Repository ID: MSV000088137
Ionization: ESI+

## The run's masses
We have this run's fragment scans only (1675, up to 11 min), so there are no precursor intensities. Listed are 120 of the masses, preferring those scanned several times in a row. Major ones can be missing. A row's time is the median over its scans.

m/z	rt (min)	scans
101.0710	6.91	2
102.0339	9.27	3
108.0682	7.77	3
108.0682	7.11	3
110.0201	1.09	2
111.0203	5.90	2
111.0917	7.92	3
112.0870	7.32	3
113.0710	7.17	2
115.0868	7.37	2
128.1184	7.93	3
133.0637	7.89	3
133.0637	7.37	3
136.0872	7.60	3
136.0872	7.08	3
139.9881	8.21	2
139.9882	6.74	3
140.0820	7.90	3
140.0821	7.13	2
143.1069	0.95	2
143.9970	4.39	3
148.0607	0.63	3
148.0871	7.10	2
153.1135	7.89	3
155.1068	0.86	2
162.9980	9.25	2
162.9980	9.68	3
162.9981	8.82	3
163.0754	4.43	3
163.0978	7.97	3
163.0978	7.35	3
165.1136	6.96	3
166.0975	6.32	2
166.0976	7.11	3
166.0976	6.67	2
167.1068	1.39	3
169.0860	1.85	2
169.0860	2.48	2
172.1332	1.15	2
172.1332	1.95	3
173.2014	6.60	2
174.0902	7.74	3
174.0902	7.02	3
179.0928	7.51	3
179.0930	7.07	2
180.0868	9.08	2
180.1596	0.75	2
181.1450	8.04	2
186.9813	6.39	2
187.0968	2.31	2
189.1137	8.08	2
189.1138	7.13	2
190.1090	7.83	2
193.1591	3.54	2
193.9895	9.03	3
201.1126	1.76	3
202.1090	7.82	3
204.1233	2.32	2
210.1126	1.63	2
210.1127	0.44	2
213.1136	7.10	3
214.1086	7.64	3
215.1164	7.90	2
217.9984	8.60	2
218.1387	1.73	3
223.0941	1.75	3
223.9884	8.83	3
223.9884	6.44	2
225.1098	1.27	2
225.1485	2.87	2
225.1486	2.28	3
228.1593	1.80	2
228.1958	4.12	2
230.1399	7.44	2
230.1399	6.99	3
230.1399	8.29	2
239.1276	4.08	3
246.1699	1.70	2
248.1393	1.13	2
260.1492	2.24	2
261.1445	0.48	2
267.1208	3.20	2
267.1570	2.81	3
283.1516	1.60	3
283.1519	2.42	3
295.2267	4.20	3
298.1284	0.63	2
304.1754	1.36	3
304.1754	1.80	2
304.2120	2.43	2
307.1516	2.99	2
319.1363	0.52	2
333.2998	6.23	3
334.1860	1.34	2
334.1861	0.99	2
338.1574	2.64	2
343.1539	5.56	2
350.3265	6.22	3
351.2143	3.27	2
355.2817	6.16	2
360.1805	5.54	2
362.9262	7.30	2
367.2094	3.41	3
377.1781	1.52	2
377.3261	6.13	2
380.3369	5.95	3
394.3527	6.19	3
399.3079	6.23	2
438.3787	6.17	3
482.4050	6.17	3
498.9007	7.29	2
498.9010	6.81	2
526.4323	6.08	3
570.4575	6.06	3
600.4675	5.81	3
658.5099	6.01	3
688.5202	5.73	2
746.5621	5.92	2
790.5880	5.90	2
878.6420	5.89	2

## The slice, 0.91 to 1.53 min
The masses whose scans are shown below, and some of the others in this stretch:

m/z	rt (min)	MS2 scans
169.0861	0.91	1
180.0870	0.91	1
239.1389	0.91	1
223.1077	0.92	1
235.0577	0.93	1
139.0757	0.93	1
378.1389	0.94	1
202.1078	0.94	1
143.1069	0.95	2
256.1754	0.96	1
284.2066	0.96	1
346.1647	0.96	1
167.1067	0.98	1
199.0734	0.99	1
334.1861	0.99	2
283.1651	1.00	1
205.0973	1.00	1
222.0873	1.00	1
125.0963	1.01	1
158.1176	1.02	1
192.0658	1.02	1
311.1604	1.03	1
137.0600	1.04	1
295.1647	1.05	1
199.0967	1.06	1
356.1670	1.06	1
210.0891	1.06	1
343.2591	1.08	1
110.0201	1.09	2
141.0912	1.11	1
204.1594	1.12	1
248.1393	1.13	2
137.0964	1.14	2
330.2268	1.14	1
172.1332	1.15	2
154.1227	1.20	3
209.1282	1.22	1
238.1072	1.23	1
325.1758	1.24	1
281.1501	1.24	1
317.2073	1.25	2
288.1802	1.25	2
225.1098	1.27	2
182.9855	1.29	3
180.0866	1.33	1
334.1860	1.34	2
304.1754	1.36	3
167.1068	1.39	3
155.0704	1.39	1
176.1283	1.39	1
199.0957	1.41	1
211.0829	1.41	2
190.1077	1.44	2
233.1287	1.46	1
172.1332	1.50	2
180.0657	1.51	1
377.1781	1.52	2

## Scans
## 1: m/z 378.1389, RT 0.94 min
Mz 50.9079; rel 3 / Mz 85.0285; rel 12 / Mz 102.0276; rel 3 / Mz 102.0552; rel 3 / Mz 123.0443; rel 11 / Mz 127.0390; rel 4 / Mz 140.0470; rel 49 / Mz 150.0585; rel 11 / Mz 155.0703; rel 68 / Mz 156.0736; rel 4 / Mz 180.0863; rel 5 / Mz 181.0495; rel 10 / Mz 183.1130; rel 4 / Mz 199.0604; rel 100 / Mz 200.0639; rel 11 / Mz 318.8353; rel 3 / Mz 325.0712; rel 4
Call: [M+NH4]+ of C15H20O10: Glucosyringic acid, COc1cc(C(=O)O)cc(OC)c1OC1OC(CO)C(O)C(O)C1O, or an isomer much like it. Estimated probability 0.93. Class: Tannins.
Peak assignments: m/z 85.0285 C4H5O2+; m/z 123.0443 C7H7O2+; m/z 127.0390 C6H7O3+; m/z 140.0470 C7H8O3+•; m/z 155.0703 C8H11O3+; m/z 180.0863 C6H14NO5+; m/z 181.0495 C9H9O4+; m/z 199.0604 C9H11O5+
Structure candidates for C15H20O10 [M+NH4]+, most likely first: Glucosyringic acid, COc1cc(C(=O)O)cc(OC)c1OC1OC(CO)C(O)C(O)C1O 40%; Benzoic acid + 1O, 2MeO, O-Hex, COc1cc(C(=O)OC2OC(CO)C(O)C(O)C2O)cc(OC)c1O 12%; not listed 48%

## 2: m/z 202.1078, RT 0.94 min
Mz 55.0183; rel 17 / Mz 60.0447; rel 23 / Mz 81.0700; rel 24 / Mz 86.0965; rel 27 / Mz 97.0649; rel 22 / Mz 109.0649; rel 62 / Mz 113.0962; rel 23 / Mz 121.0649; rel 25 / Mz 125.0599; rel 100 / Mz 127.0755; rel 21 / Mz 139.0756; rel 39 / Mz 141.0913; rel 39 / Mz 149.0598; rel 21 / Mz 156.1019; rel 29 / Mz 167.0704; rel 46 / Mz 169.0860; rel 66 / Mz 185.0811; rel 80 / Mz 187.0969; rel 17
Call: Ion formula C9H16NO4+; adduct and structure open. Estimated probability 0.98.
Peak assignments: m/z 55.0183 C3H3O+; m/z 81.0700 C6H9+; m/z 97.0649 C6H9O+; m/z 109.0649 C7H9O+; m/z 113.0962 C7H13O+; m/z 121.0649 C8H9O+; m/z 125.0599 C7H9O2+; m/z 127.0755 C7H11O2+; m/z 139.0756 C8H11O2+; m/z 141.0913 C8H13O2+; m/z 149.0598 C9H9O2+; m/z 156.1019 C8H14NO2+; m/z 167.0704 C9H11O3+; m/z 185.0811 C9H13O4+

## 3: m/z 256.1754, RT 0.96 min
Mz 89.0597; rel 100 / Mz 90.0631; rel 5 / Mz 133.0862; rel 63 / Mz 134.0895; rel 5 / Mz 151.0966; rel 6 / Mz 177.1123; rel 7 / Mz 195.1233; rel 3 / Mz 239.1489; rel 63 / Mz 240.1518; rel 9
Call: pentaethylene glycol, OCCOCCOCCOCCOCCO; C10H22O6, [M+NH4]+. No standard was run. Estimated probability 0.91. Class: Organooxygen compounds.
Peak assignments: m/z 89.0597 C4H9O2+ from *CCOCCO; m/z 133.0862 C6H13O3+ from *CCOCCOCCO; m/z 151.0966 C6H15O4+ from *OCCOCCOCCO; m/z 177.1123 C8H17O4+ from *CCOCCOCCOCCO; m/z 239.1489 C10H23O6+
Structure candidates for C10H22O6 [M+NH4]+, most likely first: pentaethylene glycol, OCCOCCOCCOCCOCCO 91%; not listed 9%

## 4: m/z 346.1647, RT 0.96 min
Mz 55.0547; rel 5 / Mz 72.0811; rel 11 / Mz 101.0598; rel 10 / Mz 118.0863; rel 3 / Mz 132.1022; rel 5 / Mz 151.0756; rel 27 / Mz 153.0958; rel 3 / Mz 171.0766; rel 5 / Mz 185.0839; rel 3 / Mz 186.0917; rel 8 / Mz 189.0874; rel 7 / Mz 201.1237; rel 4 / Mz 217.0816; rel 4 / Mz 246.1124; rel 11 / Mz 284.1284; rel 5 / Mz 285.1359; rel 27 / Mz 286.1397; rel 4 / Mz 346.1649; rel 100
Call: Ion formula probably C19H24NO5+. Estimated probability 0.61.
Peak assignments: m/z 55.0547 C4H7+; m/z 72.0811 C4H10N+; m/z 101.0598 C5H9O2+; m/z 118.0863 C5H12NO2+; m/z 132.1022 C6H14NO2+; m/z 151.0756 C9H11O2+; m/z 185.0839 C12H11NO+•; m/z 186.0917 C12H12NO+; m/z 246.1124 C14H16NO3+; m/z 284.1284 C17H18NO3+; m/z 285.1359 C17H19NO3+•; m/z 346.1649 C19H24NO5+ precursor

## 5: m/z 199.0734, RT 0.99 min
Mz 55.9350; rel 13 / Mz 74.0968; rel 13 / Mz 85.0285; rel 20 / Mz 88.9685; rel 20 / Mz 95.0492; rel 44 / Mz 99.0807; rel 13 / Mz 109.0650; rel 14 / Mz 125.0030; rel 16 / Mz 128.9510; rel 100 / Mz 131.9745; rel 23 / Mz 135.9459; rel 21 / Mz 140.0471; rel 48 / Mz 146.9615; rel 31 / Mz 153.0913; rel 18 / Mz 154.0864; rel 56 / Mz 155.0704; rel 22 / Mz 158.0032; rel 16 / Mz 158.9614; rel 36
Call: Probably not a sample metabolite as such: calcium adduct ion, CaC5H16N2O2Na+. This scan alone may not settle the call. Estimated probability 0.72.

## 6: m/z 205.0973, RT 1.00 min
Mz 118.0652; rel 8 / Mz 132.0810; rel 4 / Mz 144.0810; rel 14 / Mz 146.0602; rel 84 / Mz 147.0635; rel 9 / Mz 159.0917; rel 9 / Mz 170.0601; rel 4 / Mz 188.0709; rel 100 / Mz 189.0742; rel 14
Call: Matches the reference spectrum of Tryptophan. Formula C11H12N2O2, ion [M+H]+, structure NC(Cc1c[nH]c2ccccc12)C(=O)O. The isomer O=C(O)CNCc1c[nH]c2ccccc12 fits about as well. (Indoles and derivatives).
Peak assignments: m/z 118.0652 C8H8N+; m/z 132.0810 C9H10N+; m/z 144.0810 C10H10N+; m/z 146.0602 C9H8NO+; m/z 159.0917 C10H11N2+; m/z 170.0601 C11H8NO+; m/z 188.0709 C11H10NO2+

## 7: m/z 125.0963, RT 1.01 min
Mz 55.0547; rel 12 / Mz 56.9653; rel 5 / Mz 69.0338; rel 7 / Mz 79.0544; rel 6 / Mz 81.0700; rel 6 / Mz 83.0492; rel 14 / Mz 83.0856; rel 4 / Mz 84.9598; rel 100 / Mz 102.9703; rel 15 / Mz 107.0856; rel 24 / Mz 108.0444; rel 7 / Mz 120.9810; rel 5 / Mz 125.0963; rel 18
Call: Ion formula probably C8H13O+. Possibly formed in the source. Much of the strong signal is not assigned to this ion.

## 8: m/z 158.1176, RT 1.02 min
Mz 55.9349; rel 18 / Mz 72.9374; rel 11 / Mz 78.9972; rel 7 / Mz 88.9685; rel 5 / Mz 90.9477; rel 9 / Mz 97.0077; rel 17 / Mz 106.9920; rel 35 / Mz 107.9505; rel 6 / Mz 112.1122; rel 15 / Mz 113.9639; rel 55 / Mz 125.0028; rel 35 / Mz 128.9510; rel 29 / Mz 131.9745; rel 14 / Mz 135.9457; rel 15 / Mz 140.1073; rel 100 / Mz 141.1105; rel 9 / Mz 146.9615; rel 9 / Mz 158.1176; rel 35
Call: Ion formula C8H16NO2+; adduct and structure open. Much of the strong signal is not assigned to this ion.

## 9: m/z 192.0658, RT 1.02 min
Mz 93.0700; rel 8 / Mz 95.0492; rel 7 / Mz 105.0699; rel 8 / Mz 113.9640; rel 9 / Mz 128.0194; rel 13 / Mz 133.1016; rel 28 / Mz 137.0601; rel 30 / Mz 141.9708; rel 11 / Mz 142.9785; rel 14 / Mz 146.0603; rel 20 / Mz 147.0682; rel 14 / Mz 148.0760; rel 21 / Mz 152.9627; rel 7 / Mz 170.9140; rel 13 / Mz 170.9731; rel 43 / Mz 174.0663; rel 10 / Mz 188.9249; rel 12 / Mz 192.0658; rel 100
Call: Likely formula C10H9NO3 ([M+H]+, ion C10H10NO3+).

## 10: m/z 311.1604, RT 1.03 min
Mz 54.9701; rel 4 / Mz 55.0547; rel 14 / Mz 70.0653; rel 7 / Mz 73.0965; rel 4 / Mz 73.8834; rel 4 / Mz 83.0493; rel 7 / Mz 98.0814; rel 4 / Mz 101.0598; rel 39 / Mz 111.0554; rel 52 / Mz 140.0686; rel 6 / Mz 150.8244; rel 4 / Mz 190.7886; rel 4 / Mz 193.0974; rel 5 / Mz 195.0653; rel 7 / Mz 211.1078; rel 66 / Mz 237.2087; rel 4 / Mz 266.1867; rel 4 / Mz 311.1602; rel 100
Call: Ion formula probably C15H23N2O5+. This scan alone may not settle the call. Estimated probability 0.72.
Peak assignments: m/z 55.0547 C4H7+; m/z 70.0653 C4H8N+; m/z 83.0493 C5H7O+; m/z 101.0598 C5H9O2+; m/z 111.0554 C5H7N2O+; m/z 193.0974 C10H13N2O2+; m/z 195.0653 C10H11O4+; m/z 211.1078 C10H15N2O3+; m/z 311.1602 C15H23N2O5+ precursor

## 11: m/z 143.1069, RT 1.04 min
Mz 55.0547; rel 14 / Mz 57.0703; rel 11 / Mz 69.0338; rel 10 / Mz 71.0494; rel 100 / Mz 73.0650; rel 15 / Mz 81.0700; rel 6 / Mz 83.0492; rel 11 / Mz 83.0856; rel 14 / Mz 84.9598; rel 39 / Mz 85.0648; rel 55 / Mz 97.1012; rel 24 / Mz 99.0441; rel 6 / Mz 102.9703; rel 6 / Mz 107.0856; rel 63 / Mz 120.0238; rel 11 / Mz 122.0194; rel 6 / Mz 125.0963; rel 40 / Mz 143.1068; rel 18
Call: Likely formula C8H14O2 ([M+H]+, ion C8H15O2+). Estimated probability 0.88.
Peak assignments: m/z 55.0547 C4H7+; m/z 57.0703 C4H9+; m/z 69.0338 C4H5O+; m/z 71.0494 C4H7O+; m/z 73.0650 C4H9O+; m/z 81.0700 C6H9+; m/z 83.0492 C5H7O+; m/z 83.0856 C6H11+; m/z 85.0648 C5H9O+; m/z 97.1012 C7H13+; m/z 99.0441 C5H7O2+; m/z 107.0856 C8H11+; m/z 125.0963 C8H13O+; m/z 143.1068 C8H15O2+ precursor

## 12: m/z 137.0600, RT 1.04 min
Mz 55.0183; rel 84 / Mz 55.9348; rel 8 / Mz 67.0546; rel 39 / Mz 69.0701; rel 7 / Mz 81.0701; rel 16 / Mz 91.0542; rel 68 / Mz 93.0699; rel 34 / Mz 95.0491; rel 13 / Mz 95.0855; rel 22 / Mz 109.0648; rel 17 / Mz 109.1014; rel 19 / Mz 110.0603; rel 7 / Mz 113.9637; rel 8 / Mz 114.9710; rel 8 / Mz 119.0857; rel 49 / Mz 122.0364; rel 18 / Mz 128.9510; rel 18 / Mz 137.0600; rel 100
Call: Ion formula C8H9O2+; adduct and structure open. Estimated probability 0.98.
Peak assignments: m/z 55.0183 C3H3O+; m/z 67.0546 C5H7+; m/z 81.0701 C6H9+; m/z 91.0542 C7H7+; m/z 93.0699 C7H9+; m/z 95.0491 C6H7O+; m/z 109.0648 C7H9O+; m/z 122.0364 C7H6O2+•; m/z 137.0600 C8H9O2+ precursor
Structure candidates for C8H8O2 [M+H]+, most likely first: 3-(5-Methyl-2-furyl)prop-2-enal, Cc1ccc(C=CC=O)o1 13%; 6,7-Dihydro-4(5H)-benzofuranone, O=C1CCCc2occc21 5%; 5,6-dihydro-3H-2-benzofuran-1-one, O=C1OCC2=CCCC=C12 3%; not listed 79%

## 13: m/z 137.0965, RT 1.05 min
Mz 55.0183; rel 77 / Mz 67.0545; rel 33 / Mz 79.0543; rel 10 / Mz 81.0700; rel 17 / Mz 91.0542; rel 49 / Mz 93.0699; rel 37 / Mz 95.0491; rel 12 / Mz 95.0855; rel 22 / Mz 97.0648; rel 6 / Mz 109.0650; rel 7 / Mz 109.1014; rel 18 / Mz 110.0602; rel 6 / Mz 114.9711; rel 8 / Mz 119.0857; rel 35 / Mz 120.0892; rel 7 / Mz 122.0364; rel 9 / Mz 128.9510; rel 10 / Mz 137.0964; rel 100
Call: Ion formula C9H13O+; adduct and structure open. Possibly formed in the source. Estimated probability 0.99.
Peak assignments: m/z 55.0183 C3H3O+; m/z 67.0545 C5H7+; m/z 79.0543 C6H7+; m/z 81.0700 C6H9+; m/z 91.0542 C7H7+; m/z 93.0699 C7H9+; m/z 95.0491 C6H7O+; m/z 95.0855 C7H11+; m/z 97.0648 C6H9O+; m/z 109.0650 C7H9O+; m/z 109.1014 C8H13+; m/z 119.0857 C9H11+; m/z 137.0964 C9H13O+ precursor

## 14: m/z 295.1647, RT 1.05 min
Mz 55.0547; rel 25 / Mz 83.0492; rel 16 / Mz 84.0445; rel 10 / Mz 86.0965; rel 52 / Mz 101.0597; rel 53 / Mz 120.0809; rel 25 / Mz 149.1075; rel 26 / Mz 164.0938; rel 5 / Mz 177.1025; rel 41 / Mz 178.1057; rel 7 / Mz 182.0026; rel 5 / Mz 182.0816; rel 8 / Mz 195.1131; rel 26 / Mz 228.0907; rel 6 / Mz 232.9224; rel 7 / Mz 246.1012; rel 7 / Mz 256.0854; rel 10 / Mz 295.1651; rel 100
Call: Likely formula C15H22N2O4 ([M+H]+, ion C15H23N2O4+). Estimated probability 0.85. Class: Carboxylic acids and derivatives. This scan alone may not settle the call.
Peak assignments: m/z 55.0547 C4H7+; m/z 83.0492 C5H7O+; m/z 84.0445 C4H6NO+; m/z 86.0965 C5H12N+; m/z 101.0597 C5H9O2+; m/z 120.0809 C8H10N+; m/z 149.1075 C9H13N2+; m/z 164.0938 C9H12N2O+•; m/z 177.1025 C10H13N2O+; m/z 182.0816 C9H12NO3+; m/z 195.1131 C10H15N2O2+; m/z 295.1651 C15H23N2O4+ precursor
Structure candidates for C15H22N2O4 [M+H]+, most likely first: H-Leu-Tyr-OH, CC(C)CC(N)C(=O)NC(Cc1ccc(O)cc1)C(=O)O 14%; Ile-Tyr, CCC(C)C(N)C(=O)NC(Cc1ccc(O)cc1)C(=O)O 8%; not listed 78%

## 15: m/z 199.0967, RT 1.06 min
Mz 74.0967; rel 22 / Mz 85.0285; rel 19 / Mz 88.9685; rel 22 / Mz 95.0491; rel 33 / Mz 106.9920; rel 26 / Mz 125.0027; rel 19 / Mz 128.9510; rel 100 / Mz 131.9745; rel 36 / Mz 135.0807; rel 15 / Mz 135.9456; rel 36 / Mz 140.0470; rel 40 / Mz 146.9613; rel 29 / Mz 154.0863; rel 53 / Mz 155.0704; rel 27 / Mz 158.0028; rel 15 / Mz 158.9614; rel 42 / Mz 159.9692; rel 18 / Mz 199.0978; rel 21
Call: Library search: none. Formula: undetermined. Precursor loses CH2O2 + H2O to 135.0807. Small ions: 155.0704 C8H11O3+, 154.0863 C8H12NO2+, 135.0807 C9H11O+, 95.0491 C6H7O+, 85.0285 C4H5O2+.

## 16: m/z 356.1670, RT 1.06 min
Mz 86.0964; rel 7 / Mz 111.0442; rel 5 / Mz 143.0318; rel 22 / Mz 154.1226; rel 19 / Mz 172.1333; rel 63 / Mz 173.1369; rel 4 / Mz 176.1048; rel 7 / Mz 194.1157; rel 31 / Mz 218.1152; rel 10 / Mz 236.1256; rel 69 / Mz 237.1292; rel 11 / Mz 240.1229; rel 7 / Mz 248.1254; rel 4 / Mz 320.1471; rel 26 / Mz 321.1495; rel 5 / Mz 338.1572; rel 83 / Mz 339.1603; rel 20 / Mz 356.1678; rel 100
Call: Likely formula C15H27NO7 ([M+Na]+, ion C15H27NNaO7+). Estimated probability 0.93.
Peak assignments: m/z 86.0964 C5H12N+; m/z 111.0442 C6H7O2+; m/z 143.0318 C4H8NaO4+; m/z 154.1226 C9H16NO+; m/z 172.1333 C9H18NO2+; m/z 176.1048 C9H15NNaO+; m/z 194.1157 C9H17NNaO2+; m/z 218.1152 C11H17NNaO2+; m/z 236.1256 C11H19NNaO3+; m/z 240.1229 C12H18NO4+; m/z 248.1254 C12H19NNaO3+; m/z 338.1572 C15H25NNaO6+; m/z 356.1678 C15H27NNaO7+ precursor

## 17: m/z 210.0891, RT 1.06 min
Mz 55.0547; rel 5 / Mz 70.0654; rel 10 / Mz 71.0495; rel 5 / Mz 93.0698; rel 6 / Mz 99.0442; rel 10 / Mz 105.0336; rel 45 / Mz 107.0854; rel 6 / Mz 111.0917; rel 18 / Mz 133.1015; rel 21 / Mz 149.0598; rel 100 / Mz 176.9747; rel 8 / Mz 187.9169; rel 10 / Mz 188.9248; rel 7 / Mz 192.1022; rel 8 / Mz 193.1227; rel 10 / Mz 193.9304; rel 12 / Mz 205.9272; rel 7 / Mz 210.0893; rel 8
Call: Ion formula C9H17KNO2+; adduct and structure open. This ion alone may not settle the call.

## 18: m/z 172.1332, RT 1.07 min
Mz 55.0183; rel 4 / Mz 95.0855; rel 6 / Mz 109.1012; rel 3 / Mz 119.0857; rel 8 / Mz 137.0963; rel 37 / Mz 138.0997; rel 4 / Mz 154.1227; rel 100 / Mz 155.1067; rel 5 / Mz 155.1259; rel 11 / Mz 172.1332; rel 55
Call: Putatively gabapentin (C9H17NO2, [M+H]+): NCC1(CC(=O)O)CCCCC1 A positional isomer or stereoisomer could give the same spectrum. Class: Carboxylic acids and derivatives.
Peak assignments: m/z 55.0183 C3H3O+; m/z 95.0855 C7H11+; m/z 109.1012 C8H13+; m/z 119.0857 C9H11+; m/z 137.0963 C9H13O+; m/z 154.1227 C9H16NO+; m/z 155.1067 C9H15O2+; m/z 172.1332 C9H18NO2+ precursor

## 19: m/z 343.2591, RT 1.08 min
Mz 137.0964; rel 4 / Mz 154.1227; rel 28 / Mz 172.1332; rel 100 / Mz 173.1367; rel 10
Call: Appears at about the same time as scan 18, and the two masses fit one molecule, C9H17NO2, as [M+H]+ there and [2M+H]+ here. That would make the ion C18H35N2O4+.
Peak assignments: m/z 137.0964 C9H13O+; m/z 154.1227 C9H16NO+; m/z 172.1332 C9H18NO2+

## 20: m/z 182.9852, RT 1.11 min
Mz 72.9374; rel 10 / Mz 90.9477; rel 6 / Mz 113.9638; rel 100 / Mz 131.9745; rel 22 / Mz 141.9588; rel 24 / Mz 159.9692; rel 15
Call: Reads as inorganic or metal-containing ion. Estimated probability 0.80.

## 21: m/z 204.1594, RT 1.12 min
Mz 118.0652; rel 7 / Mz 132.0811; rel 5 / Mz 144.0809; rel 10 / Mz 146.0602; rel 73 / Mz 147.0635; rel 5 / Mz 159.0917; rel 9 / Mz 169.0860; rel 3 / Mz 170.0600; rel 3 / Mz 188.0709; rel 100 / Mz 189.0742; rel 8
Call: Ion formula C10H22NO3+; adduct and structure open. This scan alone may not settle the call. Much of the strong signal is not assigned to this ion.

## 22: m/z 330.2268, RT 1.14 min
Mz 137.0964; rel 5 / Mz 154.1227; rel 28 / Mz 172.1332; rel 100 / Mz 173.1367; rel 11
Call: Ion formula probably C17H32NO5+. Estimated probability 0.78.
Peak assignments: m/z 137.0964 C9H13O+; m/z 154.1227 C9H16NO+; m/z 172.1332 C9H18NO2+

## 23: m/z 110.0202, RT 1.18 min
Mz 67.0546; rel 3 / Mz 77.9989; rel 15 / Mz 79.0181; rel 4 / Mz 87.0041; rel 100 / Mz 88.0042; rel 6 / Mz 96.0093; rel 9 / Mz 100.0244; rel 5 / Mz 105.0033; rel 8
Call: Reads as inorganic or metal-containing ion. This scan alone may not settle the call. Estimated probability 0.89.

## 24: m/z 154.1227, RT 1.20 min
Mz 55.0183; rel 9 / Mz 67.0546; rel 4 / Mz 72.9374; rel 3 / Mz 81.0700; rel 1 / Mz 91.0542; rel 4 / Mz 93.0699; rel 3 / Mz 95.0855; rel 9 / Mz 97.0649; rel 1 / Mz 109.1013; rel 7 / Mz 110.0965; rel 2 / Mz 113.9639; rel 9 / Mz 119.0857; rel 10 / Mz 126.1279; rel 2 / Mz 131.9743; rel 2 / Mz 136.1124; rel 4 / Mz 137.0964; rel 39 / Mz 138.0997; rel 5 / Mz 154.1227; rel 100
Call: Ion formula C9H16NO+; adduct and structure open. Estimated probability 1.00.
Peak assignments: m/z 55.0183 C3H3O+; m/z 67.0546 C5H7+; m/z 91.0542 C7H7+; m/z 93.0699 C7H9+; m/z 95.0855 C7H11+; m/z 109.1013 C8H13+; m/z 110.0965 C7H12N+; m/z 119.0857 C9H11+; m/z 126.1279 C8H16N+; m/z 136.1124 C9H14N+; m/z 137.0964 C9H13O+; m/z 154.1227 C9H16NO+ precursor

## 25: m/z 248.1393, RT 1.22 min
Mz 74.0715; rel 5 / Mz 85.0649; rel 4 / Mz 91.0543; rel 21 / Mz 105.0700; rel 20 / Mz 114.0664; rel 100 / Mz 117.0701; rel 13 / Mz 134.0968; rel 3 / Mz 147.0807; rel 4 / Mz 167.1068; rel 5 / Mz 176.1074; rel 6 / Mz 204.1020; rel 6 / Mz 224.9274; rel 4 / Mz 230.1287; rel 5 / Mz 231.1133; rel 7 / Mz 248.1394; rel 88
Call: Likely formula C13H17N3O2 ([M+H]+, ion C13H18N3O2+). Estimated probability 0.85. Class: Carboxylic acids and derivatives.
Peak assignments: m/z 85.0649 C5H9O+; m/z 91.0543 C7H7+; m/z 105.0700 C8H9+; m/z 114.0664 C4H8N3O+; m/z 117.0701 C9H9+; m/z 147.0807 C10H11O+; m/z 167.1068 C10H15O2+; m/z 176.1074 C11H14NO+; m/z 204.1020 C12H14NO2+; m/z 230.1287 C13H16N3O+; m/z 231.1133 C13H15N2O2+; m/z 248.1394 C13H18N3O2+ precursor

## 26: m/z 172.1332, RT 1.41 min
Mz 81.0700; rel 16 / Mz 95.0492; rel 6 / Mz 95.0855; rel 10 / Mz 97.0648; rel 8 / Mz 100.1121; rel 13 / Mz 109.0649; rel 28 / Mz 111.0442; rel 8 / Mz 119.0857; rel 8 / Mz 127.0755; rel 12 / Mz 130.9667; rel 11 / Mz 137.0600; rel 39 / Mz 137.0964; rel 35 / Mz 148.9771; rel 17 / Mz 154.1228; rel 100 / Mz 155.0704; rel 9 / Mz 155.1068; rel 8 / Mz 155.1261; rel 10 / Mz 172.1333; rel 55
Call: Ion formula C9H18NO2+; adduct and structure open. Estimated probability 1.00.
Peak assignments: m/z 81.0700 C6H9+; m/z 95.0492 C6H7O+; m/z 95.0855 C7H11+; m/z 97.0648 C6H9O+; m/z 100.1121 C6H14N+; m/z 109.0649 C7H9O+; m/z 119.0857 C9H11+; m/z 127.0755 C7H11O2+; m/z 137.0964 C9H13O+; m/z 154.1228 C9H16NO+; m/z 155.1068 C9H15O2+; m/z 172.1333 C9H18NO2+ precursor
Structure candidates for C9H17NO2 [M+H]+, most likely first: gabapentin, NCC1(CC(=O)O)CCCCC1 41%; not listed 59%

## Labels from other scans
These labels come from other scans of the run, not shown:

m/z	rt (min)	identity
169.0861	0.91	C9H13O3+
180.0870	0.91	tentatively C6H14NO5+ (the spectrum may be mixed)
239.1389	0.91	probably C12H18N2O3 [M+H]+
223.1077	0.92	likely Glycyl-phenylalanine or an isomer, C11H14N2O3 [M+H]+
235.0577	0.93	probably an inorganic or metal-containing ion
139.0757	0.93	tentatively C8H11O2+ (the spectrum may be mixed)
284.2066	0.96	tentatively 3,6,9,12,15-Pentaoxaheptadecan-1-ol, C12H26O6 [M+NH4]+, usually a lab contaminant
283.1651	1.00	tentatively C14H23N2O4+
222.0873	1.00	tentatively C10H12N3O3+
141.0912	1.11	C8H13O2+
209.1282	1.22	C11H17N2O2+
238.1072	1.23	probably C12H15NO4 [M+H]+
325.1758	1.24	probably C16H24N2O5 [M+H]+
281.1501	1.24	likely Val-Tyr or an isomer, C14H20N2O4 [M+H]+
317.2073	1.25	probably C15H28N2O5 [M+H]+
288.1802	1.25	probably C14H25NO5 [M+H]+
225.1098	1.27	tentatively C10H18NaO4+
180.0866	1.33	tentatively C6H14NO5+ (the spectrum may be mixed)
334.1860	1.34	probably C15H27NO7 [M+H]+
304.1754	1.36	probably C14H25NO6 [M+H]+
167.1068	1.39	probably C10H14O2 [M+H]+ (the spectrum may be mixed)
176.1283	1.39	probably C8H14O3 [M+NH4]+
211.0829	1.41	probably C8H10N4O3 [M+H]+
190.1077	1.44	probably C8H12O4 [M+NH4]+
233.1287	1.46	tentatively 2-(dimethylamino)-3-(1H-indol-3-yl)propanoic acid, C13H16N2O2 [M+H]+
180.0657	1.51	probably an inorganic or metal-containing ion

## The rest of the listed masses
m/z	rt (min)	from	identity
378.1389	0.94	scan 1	Glucosyringic acid or an isomer, C15H20O10 [M+NH4]+
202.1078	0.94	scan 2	C9H16NO4+
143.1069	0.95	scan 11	probably C8H14O2 [M+H]+
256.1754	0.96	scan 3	pentaethylene glycol, C10H22O6 [M+NH4]+, usually a lab contaminant
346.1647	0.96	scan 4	tentatively C19H24NO5+
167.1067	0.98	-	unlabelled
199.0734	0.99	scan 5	probably a calcium adduct ion
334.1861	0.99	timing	probably [M+H]+ of the molecule that gives 356.1670 (C15H27NO7)
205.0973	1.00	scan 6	putatively Tryptophan or an isomer, C11H12N2O2 [M+H]+
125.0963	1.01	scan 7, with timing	probably [M+H-H2O]+ of the molecule that gives 143.1069 (C8H14O2)
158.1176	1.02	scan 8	probably C8H16NO2+ (the spectrum may be mixed)
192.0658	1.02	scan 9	probably C10H9NO3 [M+H]+
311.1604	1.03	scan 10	tentatively C15H23N2O5+
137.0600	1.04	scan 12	C8H9O2+
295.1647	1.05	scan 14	probably C15H22N2O4 [M+H]+
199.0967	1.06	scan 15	unlabelled
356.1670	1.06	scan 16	probably C15H27NO7 [M+Na]+
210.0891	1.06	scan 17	probably C9H17KNO2+
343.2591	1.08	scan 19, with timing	probably [2M+H]+ of the molecule that gives 172.1332 (putatively gabapentin)
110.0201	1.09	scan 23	probably an inorganic or metal-containing ion
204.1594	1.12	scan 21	probably C10H22NO3+ (the spectrum may be mixed)
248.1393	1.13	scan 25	probably C13H17N3O2 [M+H]+
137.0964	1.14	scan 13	C9H13O+
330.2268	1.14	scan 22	tentatively C17H32NO5+
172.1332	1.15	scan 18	putatively gabapentin, C9H17NO2 [M+H]+
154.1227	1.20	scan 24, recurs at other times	C9H16NO+ (perhaps background, or a peak's tail)
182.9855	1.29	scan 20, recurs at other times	probably an inorganic or metal-containing ion (perhaps background, or a peak's tail)
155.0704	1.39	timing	probably [M+H-H2O]+ of the molecule that gives 190.1077 (C8H12O4)
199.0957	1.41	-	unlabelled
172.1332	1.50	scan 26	C9H18NO2+
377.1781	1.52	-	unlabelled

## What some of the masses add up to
- At 0.95 min, 2 masses probably come from one molecule, C8H14O2: 143.1069 [M+H]+ and 125.0963 [M+H-H2O]+.
- At 1.06 min, 2 masses probably come from one molecule, C15H27NO7: 356.1670 [M+Na]+ and 334.1861 [M+H]+.
- At 1.15 min, 2 masses probably come from one molecule, putatively gabapentin (C9H17NO2): 172.1332 [M+H]+ and 343.2591 [2M+H]+.
- At 1.44 min, 2 masses probably come from one molecule, C8H12O4: 190.1077 [M+NH4]+ and 155.0704 [M+H-H2O]+.